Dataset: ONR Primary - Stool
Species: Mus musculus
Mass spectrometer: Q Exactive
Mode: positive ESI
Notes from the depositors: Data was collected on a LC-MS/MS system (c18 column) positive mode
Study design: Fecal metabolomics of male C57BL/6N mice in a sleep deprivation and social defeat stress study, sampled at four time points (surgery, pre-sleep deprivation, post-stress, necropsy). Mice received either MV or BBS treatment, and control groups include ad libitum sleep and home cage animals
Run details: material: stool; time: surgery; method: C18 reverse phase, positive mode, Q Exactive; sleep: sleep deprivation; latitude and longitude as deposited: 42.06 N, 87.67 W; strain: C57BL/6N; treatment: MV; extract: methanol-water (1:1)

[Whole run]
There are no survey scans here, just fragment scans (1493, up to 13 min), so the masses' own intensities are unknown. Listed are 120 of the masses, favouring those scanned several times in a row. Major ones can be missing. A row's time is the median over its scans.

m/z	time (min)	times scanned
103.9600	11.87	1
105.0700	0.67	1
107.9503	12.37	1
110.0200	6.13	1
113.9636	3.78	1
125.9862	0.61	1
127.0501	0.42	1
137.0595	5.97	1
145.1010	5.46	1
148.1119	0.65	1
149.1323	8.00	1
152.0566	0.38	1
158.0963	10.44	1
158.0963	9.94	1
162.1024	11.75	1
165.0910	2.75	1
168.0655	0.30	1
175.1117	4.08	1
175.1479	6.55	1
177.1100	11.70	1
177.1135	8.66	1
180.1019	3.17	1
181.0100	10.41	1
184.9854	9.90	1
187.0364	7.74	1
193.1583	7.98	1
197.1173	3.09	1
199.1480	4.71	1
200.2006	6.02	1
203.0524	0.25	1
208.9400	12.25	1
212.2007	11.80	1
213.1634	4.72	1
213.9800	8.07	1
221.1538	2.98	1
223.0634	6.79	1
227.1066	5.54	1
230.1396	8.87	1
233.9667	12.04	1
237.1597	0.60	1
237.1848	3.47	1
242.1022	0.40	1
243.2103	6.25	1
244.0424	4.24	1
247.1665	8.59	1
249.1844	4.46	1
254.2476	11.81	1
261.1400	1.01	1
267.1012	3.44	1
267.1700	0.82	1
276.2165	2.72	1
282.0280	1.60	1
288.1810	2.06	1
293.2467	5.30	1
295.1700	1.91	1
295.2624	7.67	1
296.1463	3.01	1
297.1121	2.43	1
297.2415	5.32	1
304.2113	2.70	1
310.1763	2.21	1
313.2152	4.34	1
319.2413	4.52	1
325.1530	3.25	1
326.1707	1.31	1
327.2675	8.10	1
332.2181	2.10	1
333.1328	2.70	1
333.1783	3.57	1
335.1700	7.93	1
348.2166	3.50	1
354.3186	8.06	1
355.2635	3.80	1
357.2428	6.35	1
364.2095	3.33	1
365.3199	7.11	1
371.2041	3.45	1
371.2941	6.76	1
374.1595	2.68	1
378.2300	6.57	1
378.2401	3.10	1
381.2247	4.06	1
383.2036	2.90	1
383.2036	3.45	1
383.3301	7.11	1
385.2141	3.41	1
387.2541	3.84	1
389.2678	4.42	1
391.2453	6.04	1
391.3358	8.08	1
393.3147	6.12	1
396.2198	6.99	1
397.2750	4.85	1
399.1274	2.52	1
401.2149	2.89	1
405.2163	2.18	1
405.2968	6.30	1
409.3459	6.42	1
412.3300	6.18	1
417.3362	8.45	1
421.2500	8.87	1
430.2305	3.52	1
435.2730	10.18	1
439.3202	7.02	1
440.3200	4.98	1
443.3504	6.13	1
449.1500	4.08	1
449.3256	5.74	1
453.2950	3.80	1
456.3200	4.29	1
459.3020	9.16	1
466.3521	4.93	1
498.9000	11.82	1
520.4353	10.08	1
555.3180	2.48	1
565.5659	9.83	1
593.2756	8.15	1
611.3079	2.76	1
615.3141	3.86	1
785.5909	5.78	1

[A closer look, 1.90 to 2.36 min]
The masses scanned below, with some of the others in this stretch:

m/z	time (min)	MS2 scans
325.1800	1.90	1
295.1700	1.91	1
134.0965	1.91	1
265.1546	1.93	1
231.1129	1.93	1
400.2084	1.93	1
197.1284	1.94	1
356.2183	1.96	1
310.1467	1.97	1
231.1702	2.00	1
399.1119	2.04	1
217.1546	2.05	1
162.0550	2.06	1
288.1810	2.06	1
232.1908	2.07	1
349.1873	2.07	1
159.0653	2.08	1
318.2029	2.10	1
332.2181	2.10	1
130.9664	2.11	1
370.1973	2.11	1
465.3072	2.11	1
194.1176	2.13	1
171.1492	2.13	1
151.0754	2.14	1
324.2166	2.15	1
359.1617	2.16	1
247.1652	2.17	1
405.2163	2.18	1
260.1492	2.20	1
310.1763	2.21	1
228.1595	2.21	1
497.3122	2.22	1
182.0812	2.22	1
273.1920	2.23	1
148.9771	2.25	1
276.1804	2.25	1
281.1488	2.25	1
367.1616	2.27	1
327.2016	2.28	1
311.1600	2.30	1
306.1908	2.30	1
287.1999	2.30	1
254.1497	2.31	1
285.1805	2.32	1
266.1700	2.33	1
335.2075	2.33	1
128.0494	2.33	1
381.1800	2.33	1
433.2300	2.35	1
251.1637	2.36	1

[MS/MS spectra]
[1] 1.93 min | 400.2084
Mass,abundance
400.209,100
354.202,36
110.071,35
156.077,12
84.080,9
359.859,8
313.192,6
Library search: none. Ranked ion formulas (unconfirmed): C18H30N3O7+, score 0.13. Low-mass fragments fit 110.071 C5H8N3+, 84.080 C5H10N+.

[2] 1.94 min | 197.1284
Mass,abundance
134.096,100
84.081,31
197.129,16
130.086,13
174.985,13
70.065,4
Likely alpha-Amino-1H-pyrrole-1-hexanoic acid, NC(CCCCn1cccc1)C(=O)O (C10H16N2O2, [M+H]+). Estimated probability 0.72. Class: Carboxylic acids and derivatives.
Structure candidates for C10H16N2O2 [M+H]+, most likely first: 0.72 alpha-Amino-1H-pyrrole-1-hexanoic acid, NC(CCCCn1cccc1)C(=O)O | 0.28 other
Annotated peaks: 70.065 C4H8N+ | 84.081 C5H10N+ | 130.086 C6H12NO2+ (loss of C4H5N) | 134.096 C9H12N+ (loss of CH5NO2) | 197.129 precursor

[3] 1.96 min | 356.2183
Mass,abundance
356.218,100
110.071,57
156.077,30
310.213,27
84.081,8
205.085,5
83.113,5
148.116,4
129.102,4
Tentative composition C17H30N3O5+. This scan alone may not settle the call. Estimated probability 0.84.
Annotated peaks: 84.081 C5H10N+ | 110.071 C5H8N3+ | 129.102 C6H13N2O+ | 156.077 C6H10N3O2+ | 310.213 C16H28N3O3+ (loss of CH2O2) | 356.218 precursor

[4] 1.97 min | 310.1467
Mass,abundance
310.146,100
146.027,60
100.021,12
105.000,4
Tentative composition C16H24NO3S+. This scan alone may not settle the call. Estimated probability 0.76.
Annotated peaks: 100.021 C4H6NS+ | 105.000 C3H5O2S+ | 146.027 C5H8NO2S+ | 310.146 precursor

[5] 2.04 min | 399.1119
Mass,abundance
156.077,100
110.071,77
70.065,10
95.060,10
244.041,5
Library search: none. Ranked ion formulas (unconfirmed): C19H19N4O4S+, score 0.58. If right, neutral C19H18N4O4S, [M+H]+. Assuming C19H19N4O4S+: assigned ions: 156.077 C6H10N3O2+, 110.071 C5H8N3+, 95.060 C5H7N2+, 70.065 C4H8N+.

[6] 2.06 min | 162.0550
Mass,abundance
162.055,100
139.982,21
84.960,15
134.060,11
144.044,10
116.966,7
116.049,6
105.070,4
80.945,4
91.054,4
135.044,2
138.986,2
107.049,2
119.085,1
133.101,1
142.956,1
Tentative composition C9H8NO2+. Possibly formed in the source.

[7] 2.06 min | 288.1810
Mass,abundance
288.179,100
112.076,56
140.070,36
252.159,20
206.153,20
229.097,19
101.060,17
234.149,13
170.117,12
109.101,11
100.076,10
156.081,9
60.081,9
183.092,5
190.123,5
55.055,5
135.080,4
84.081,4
Likely formula C14H25NO5 ([M+H]+, ion C14H26NO5+). This scan alone may not settle the call. Estimated probability 0.76.
Annotated peaks: 55.055 C4H7+ | 60.081 C3H10N+ | 84.081 C5H10N+ | 100.076 C5H10NO+ | 101.060 C5H9O2+ | 109.101 C8H13+ | 112.076 C6H10NO+ | 135.080 C9H11O+ | 140.070 C7H10NO2+ | 156.081 C11H10N+ | 170.117 C9H16NO2+ | 190.123 C12H16NO+ | 206.153 C13H20NO+ | 234.149 C14H20NO2+ (loss of 3 H2O) | 252.159 C14H22NO3+ (loss of 2 H2O) | 288.179 precursor

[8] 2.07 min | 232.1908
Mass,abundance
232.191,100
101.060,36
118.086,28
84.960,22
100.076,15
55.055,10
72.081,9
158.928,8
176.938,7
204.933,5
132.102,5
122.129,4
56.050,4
Tentative composition C12H26NO3+. Estimated probability 0.58.
Annotated peaks: 55.055 C4H7+ | 56.050 C3H6N+ | 72.081 C4H10N+ | 100.076 C5H10NO+ | 101.060 C5H9O2+ | 118.086 C5H12NO2+ | 132.102 C6H14NO2+ | 232.191 precursor

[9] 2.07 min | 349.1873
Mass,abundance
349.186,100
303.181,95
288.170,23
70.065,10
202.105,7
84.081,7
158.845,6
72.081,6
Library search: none. Ranked ion formulas (unconfirmed): C17H25N4O4+, score 0.20. Losses from the precursor: CH2O2 to 303.181. Low-mass fragments fit 84.081 C5H10N+, 70.065 C4H8N+.

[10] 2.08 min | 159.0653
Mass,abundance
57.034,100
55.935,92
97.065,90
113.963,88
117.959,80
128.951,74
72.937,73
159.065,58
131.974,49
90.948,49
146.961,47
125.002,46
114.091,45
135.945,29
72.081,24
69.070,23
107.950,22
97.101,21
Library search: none. No confident formula. Low-mass fragments fit 97.065 C6H9O+, 69.070 C5H9+, 57.034 C3H5O+.

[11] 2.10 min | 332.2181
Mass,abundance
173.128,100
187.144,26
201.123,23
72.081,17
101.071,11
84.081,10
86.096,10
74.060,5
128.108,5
Likely formula C15H29N3O5 ([M+H]+, ion C15H30N3O5+). Estimated probability 0.97.
Structure candidates for C15H29N3O5 [M+H]+, most likely first: 0.21 Thr-Val-Leu, CC(C)CC(NC(=O)C(NC(=O)C(N)C(C)O)C(C)C)C(=O)O | 0.09 Thr-Val-Ile, CCC(C)C(NC(=O)C(NC(=O)C(N)C(C)O)C(C)C)C(=O)O | 0.70 other
Annotated peaks: 72.081 C4H10N+ | 74.060 C3H8NO+ | 84.081 C5H10N+ | 86.096 C5H12N+ | 101.071 C4H9N2O+ | 128.108 C7H14NO+ | 173.128 C8H17N2O2+ | 187.144 C9H19N2O2+ | 201.123 C9H17N2O3+

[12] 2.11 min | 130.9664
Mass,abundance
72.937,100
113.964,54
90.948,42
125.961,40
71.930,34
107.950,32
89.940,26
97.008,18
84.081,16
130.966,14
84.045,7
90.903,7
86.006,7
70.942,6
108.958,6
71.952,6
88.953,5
Reads as inorganic or metal-containing ion. Estimated probability 0.80.

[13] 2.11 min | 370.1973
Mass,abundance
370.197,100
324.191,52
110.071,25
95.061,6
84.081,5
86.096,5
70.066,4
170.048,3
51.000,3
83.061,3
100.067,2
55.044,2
Likely formula C17H27N3O6 ([M+H]+, ion C17H28N3O6+). Estimated probability 0.87. Class: Carboxylic acids and derivatives.
Structure candidates for C17H27N3O6 [M+H]+, most likely first: 0.09 O=C(O)CCCCCCCCC(O)C(=O)NC(Cc1cnc[nH]1)C(=O)O (in silico) | 0.05 O=C(O)CCCCCCCC(O)CC(=O)NC(Cc1cnc[nH]1)C(=O)O (in silico) | 0.86 other
Annotated peaks: 70.066 C4H8N+ | 83.061 C4H7N2+ | 84.081 C5H10N+ | 86.096 C5H12N+ | 95.061 C5H7N2+ | 110.071 C5H8N3+ | 324.191 C16H26N3O4+ (loss of CH2O2) | 370.197 precursor

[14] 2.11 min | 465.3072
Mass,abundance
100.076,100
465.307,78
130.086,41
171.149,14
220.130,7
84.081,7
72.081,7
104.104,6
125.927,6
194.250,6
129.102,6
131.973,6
Tentative composition C24H41N4O5+. This scan alone may not settle the call. Estimated probability 0.74.
Annotated peaks: 72.081 C4H10N+ | 84.081 C5H10N+ | 100.076 C5H10NO+ | 129.102 C6H13N2O+ | 130.086 C6H12NO2+ | 171.149 C9H19N2O+ | 465.307 precursor

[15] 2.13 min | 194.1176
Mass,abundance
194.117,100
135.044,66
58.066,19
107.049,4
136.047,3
Likely formula C11H16NO2 ([M]+, ion C11H16NO2+). Estimated probability 0.88.
Structure candidates for C11H16NO2 [M]+, most likely first: 0.50 (4-carboxyphenyl)methyl-trimethylazanium, C[N+](C)(C)Cc1ccc(C(=O)O)cc1 | 0.06 (3-carboxyphenyl)methyl-trimethylazanium, C[N+](C)(C)Cc1cccc(C(=O)O)c1 | 0.44 other
Annotated peaks: 58.066 C3H8N+ | 107.049 C7H7O+ (loss of C4H9NO) | 135.044 C8H7O2+ (loss of C3H9N) | 194.117 precursor

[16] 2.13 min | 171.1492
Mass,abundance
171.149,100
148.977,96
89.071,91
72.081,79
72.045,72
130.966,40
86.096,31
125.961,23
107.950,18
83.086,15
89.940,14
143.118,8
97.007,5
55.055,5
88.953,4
Likely formula C9H18N2O ([M+H]+, ion C9H19N2O+). Estimated probability 0.96.
Annotated peaks: 55.055 C4H7+ | 72.045 C3H6NO+ (loss of C6H13N) | 72.081 C4H10N+ (loss of C5H9NO) | 83.086 C6H11+ (loss of C3H8N2O) | 86.096 C5H12N+ (loss of C4H7NO) | 89.071 C3H9N2O+ (loss of C6H10) | 143.118 C7H15N2O+ (loss of C2H4) | 171.149 precursor

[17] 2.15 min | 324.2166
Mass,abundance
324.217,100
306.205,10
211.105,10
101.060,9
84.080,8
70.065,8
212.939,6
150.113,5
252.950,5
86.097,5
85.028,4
Tentatively CCC(O)c1ccc(OCC(O)CN2CCCCC2)c(OC)c1 (C18H29NO4, [M+H]+). Estimated probability 0.59.
Structure candidates for C18H29NO4 [M+H]+, most likely first: 0.59 CCC(O)c1ccc(OCC(O)CN2CCCCC2)c(OC)c1 | 0.41 other
Annotated peaks: 70.065 C4H8N+ | 84.080 C5H10N+ | 85.028 C4H5O2+ | 86.097 C5H12N+ | 101.060 C5H9O2+ | 150.113 C6H16NO3+ | 306.205 C18H28NO3+ (loss of H2O) | 324.217 precursor

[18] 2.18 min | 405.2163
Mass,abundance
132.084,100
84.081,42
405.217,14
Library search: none. Ranked ion formulas (unconfirmed): C17H33N4O5S+, score 0.28. Low-mass fragments fit 84.081 C5H10N+.

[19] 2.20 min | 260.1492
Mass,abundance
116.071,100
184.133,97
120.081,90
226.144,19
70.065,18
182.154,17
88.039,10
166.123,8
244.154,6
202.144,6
Tentative composition C12H22NO5+. Estimated probability 0.88.
Annotated peaks: 70.065 C4H8N+ | 88.039 C3H6NO2+ | 116.071 C5H10NO2+ | 120.081 C8H10N+ | 166.123 C10H16NO+ (loss of C2H6O4) | 182.154 C11H20NO+ (loss of CH2O4) | 184.133 C10H18NO2+ (loss of C2H4O3) | 202.144 C10H20NO3+ (loss of C2H2O2)

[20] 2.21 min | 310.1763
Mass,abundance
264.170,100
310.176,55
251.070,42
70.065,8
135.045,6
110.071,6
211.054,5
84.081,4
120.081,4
Tentative composition C15H24N3O4+. Estimated probability 0.74.
Structure candidates for C15H23N3O4 [M+H]+, most likely first: 0.07 CC(=O)CCCCCCC(=O)NC(Cc1cnc[nH]1)C(=O)O (in silico) | 0.05 CCCCCCCC(=O)C(=O)NC(Cc1cnc[nH]1)C(=O)O (in silico) | 0.05 O=CCCCCCCCC(=O)NC(Cc1cnc[nH]1)C(=O)O (in silico) | 0.83 other
Annotated peaks: 70.065 C4H8N+ | 84.081 C5H10N+ | 110.071 C5H8N3+ | 120.081 C8H10N+ | 135.045 C8H7O2+ | 264.170 C14H22N3O2+ (loss of CH2O2) | 310.176 precursor

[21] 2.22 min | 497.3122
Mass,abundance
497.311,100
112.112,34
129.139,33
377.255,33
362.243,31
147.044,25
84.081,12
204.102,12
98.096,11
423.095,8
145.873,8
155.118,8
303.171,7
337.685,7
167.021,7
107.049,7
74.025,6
Likely formula C28H40N4O4 ([M+H]+, ion C28H41N4O4+). Estimated probability 0.90.
Structure candidates for C28H40N4O4 [M+H]+, most likely first: 0.20 O=C1CC(c2ccc(O)cc2)NCCCNCCCCN(C(=O)CCc2ccc(O)cc2)CCCN1 (in silico) | 0.80 other
Annotated peaks: 84.081 C5H10N+ | 98.096 C6H12N+ | 107.049 C7H7O+ | 112.112 C7H14N+ | 129.139 C7H17N2+ | 147.044 C9H7O2+ | 155.118 C8H15N2O+ | 167.021 C7H5NO4+• | 204.102 C12H14NO2+ | 303.171 C20H21N3+• | 362.243 C20H32N3O3+ | 377.255 C20H33N4O3+ | 497.311 precursor

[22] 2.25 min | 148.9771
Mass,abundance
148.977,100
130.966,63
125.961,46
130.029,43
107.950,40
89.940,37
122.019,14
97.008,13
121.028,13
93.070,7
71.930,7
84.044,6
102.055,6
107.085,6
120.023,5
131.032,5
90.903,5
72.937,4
Reads as inorganic or metal-containing ion. Estimated probability 0.80.

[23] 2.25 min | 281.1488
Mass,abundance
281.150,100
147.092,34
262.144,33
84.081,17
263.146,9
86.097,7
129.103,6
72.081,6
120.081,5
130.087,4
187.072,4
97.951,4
Tentative composition C14H21N2O4+. The call may need more than this one scan. Estimated probability 0.74.
Annotated peaks: 72.081 C4H10N+ | 84.081 C5H10N+ | 86.097 C5H12N+ | 120.081 C8H10N+ | 129.103 C6H13N2O+ | 130.087 C6H12NO2+ | 147.092 C9H11N2+ | 187.072 C7H11N2O4+ (loss of C7H10) | 281.150 precursor

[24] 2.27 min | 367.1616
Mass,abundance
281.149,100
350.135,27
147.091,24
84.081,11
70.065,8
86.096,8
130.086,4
Tentative composition C16H23N4O6+. This scan alone may not settle the call. Estimated probability 0.76.
Annotated peaks: 70.065 C4H8N+ | 84.081 C5H10N+ | 86.096 C5H12N+ | 130.086 C6H12NO2+ | 147.091 C9H11N2+ | 281.149 C14H21N2O4+ (loss of C2H2N2O2) | 350.135 C16H20N3O6+ (loss of NH3)

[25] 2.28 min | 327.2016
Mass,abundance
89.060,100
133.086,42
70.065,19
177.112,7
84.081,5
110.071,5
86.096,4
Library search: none. Ranked ion formulas (unconfirmed): C15H27N4O4+, score 0.53. If right, neutral C15H26N4O4, [M+H]+. Assuming C15H27N4O4+: fragments: 110.071 C5H8N3+, 86.096 C5H12N+, 84.081 C5H10N+, 70.065 C4H8N+.

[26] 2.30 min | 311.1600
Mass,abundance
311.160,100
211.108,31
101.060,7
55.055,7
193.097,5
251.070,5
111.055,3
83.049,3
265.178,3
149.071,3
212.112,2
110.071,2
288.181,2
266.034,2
Tentative composition C15H23N2O5+. This scan alone may not settle the call. Estimated probability 0.64.
Annotated peaks: 55.055 C4H7+ | 83.049 C5H7O+ | 101.060 C5H9O2+ | 111.055 C5H7N2O+ | 149.071 C8H9N2O+ | 193.097 C10H13N2O2+ | 211.108 C10H15N2O3+ | 311.160 precursor

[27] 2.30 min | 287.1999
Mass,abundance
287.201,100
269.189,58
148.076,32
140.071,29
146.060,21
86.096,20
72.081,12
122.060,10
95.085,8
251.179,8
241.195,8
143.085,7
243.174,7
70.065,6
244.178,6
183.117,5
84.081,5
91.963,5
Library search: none. No confident formula. Losses from the precursor: H2O to 269.189, 2 H2O to 251.179, CH2O2 to 241.195. Low-mass fragments fit 143.085 C11H11+, 95.085 C7H11+, 86.096 C5H12N+, 84.081 C5H10N+, 72.081 C4H10N+, 70.065 C4H8N+.

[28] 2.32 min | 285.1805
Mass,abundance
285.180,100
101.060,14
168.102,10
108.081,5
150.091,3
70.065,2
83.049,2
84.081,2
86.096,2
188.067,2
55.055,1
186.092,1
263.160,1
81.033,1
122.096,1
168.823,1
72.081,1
Tentative composition C14H25N2O4+. Estimated probability 0.58.
Structure candidates for C14H24N2O4 [M+H]+, most likely first: 0.13 O=C(O)CCCCN=CCCC=NCCCCC(=O)O (in silico) | 0.87 other
Annotated peaks: 55.055 C4H7+ | 70.065 C4H8N+ | 72.081 C4H10N+ | 81.033 C5H5O+ | 83.049 C5H7O+ | 84.081 C5H10N+ | 86.096 C5H12N+ | 101.060 C5H9O2+ | 108.081 C7H10N+ | 122.096 C8H12N+ | 150.091 C9H12NO+ | 168.102 C9H14NO2+ | 186.092 C12H12NO+ | 285.180 precursor

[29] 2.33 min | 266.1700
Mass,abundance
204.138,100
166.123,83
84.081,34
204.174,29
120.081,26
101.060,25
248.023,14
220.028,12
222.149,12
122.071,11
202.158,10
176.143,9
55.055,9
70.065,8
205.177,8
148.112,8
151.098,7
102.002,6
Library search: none. No confident formula. Low-mass fragments fit 148.112 C10H14N+, 122.071 C6H8N3+, 120.081 C8H10N+, 101.060 C5H9O2+, 84.081 C5H10N+, 70.065 C4H8N+, 55.055 C4H7+.

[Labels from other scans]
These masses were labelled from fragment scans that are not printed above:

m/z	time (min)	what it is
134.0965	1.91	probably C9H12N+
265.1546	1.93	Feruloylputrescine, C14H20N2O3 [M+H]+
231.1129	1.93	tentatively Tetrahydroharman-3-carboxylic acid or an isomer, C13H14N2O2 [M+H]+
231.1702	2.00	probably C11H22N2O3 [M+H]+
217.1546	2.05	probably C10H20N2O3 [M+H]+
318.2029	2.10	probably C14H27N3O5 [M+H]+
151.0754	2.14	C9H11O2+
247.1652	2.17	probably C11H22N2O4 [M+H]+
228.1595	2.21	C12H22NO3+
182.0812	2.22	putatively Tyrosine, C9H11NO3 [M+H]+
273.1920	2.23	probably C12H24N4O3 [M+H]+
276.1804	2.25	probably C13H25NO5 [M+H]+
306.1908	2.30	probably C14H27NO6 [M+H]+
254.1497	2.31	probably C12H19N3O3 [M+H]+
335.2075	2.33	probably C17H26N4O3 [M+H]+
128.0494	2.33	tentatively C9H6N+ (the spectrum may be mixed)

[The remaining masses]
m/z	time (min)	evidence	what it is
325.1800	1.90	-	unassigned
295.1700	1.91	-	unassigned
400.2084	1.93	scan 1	unassigned
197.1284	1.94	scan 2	likely alpha-Amino-1H-pyrrole-1-hexanoic acid, C10H16N2O2 [M+H]+
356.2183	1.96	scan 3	tentatively C17H30N3O5+
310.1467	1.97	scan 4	tentatively C16H24NO3S+
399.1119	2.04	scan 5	unassigned
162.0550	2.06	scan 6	tentatively C9H8NO2+
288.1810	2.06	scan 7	probably C14H25NO5 [M+H]+
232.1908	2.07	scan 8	tentatively C12H26NO3+
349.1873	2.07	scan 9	unassigned
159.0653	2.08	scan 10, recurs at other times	unassigned (perhaps background, or a peak's tail)
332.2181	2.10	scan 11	probably C15H29N3O5 [M+H]+
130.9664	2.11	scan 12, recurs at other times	probably an inorganic or metal-containing ion (perhaps background, or a peak's tail)
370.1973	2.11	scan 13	probably C17H27N3O6 [M+H]+
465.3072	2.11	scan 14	tentatively C24H41N4O5+
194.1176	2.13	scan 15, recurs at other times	probably C11H16NO2 [M]+ (perhaps background, or a peak's tail)
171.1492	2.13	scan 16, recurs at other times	probably C9H18N2O [M+H]+ (perhaps background, or a peak's tail)
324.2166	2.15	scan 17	tentatively CCC(O)c1ccc(OCC(O)CN2CCCCC2)c(OC)c1, C18H29NO4 [M+H]+
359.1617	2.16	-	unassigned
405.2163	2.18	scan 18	unassigned
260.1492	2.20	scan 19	tentatively C12H22NO5+
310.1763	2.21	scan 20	tentatively C15H24N3O4+
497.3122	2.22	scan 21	probably C28H40N4O4 [M+H]+
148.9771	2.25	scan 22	probably an inorganic or metal-containing ion
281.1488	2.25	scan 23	tentatively C14H21N2O4+
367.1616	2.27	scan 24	tentatively C16H23N4O6+
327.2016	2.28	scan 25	unassigned
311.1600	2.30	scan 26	tentatively C15H23N2O5+
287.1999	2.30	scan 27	unassigned
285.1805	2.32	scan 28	tentatively C14H25N2O4+
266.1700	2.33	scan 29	unassigned
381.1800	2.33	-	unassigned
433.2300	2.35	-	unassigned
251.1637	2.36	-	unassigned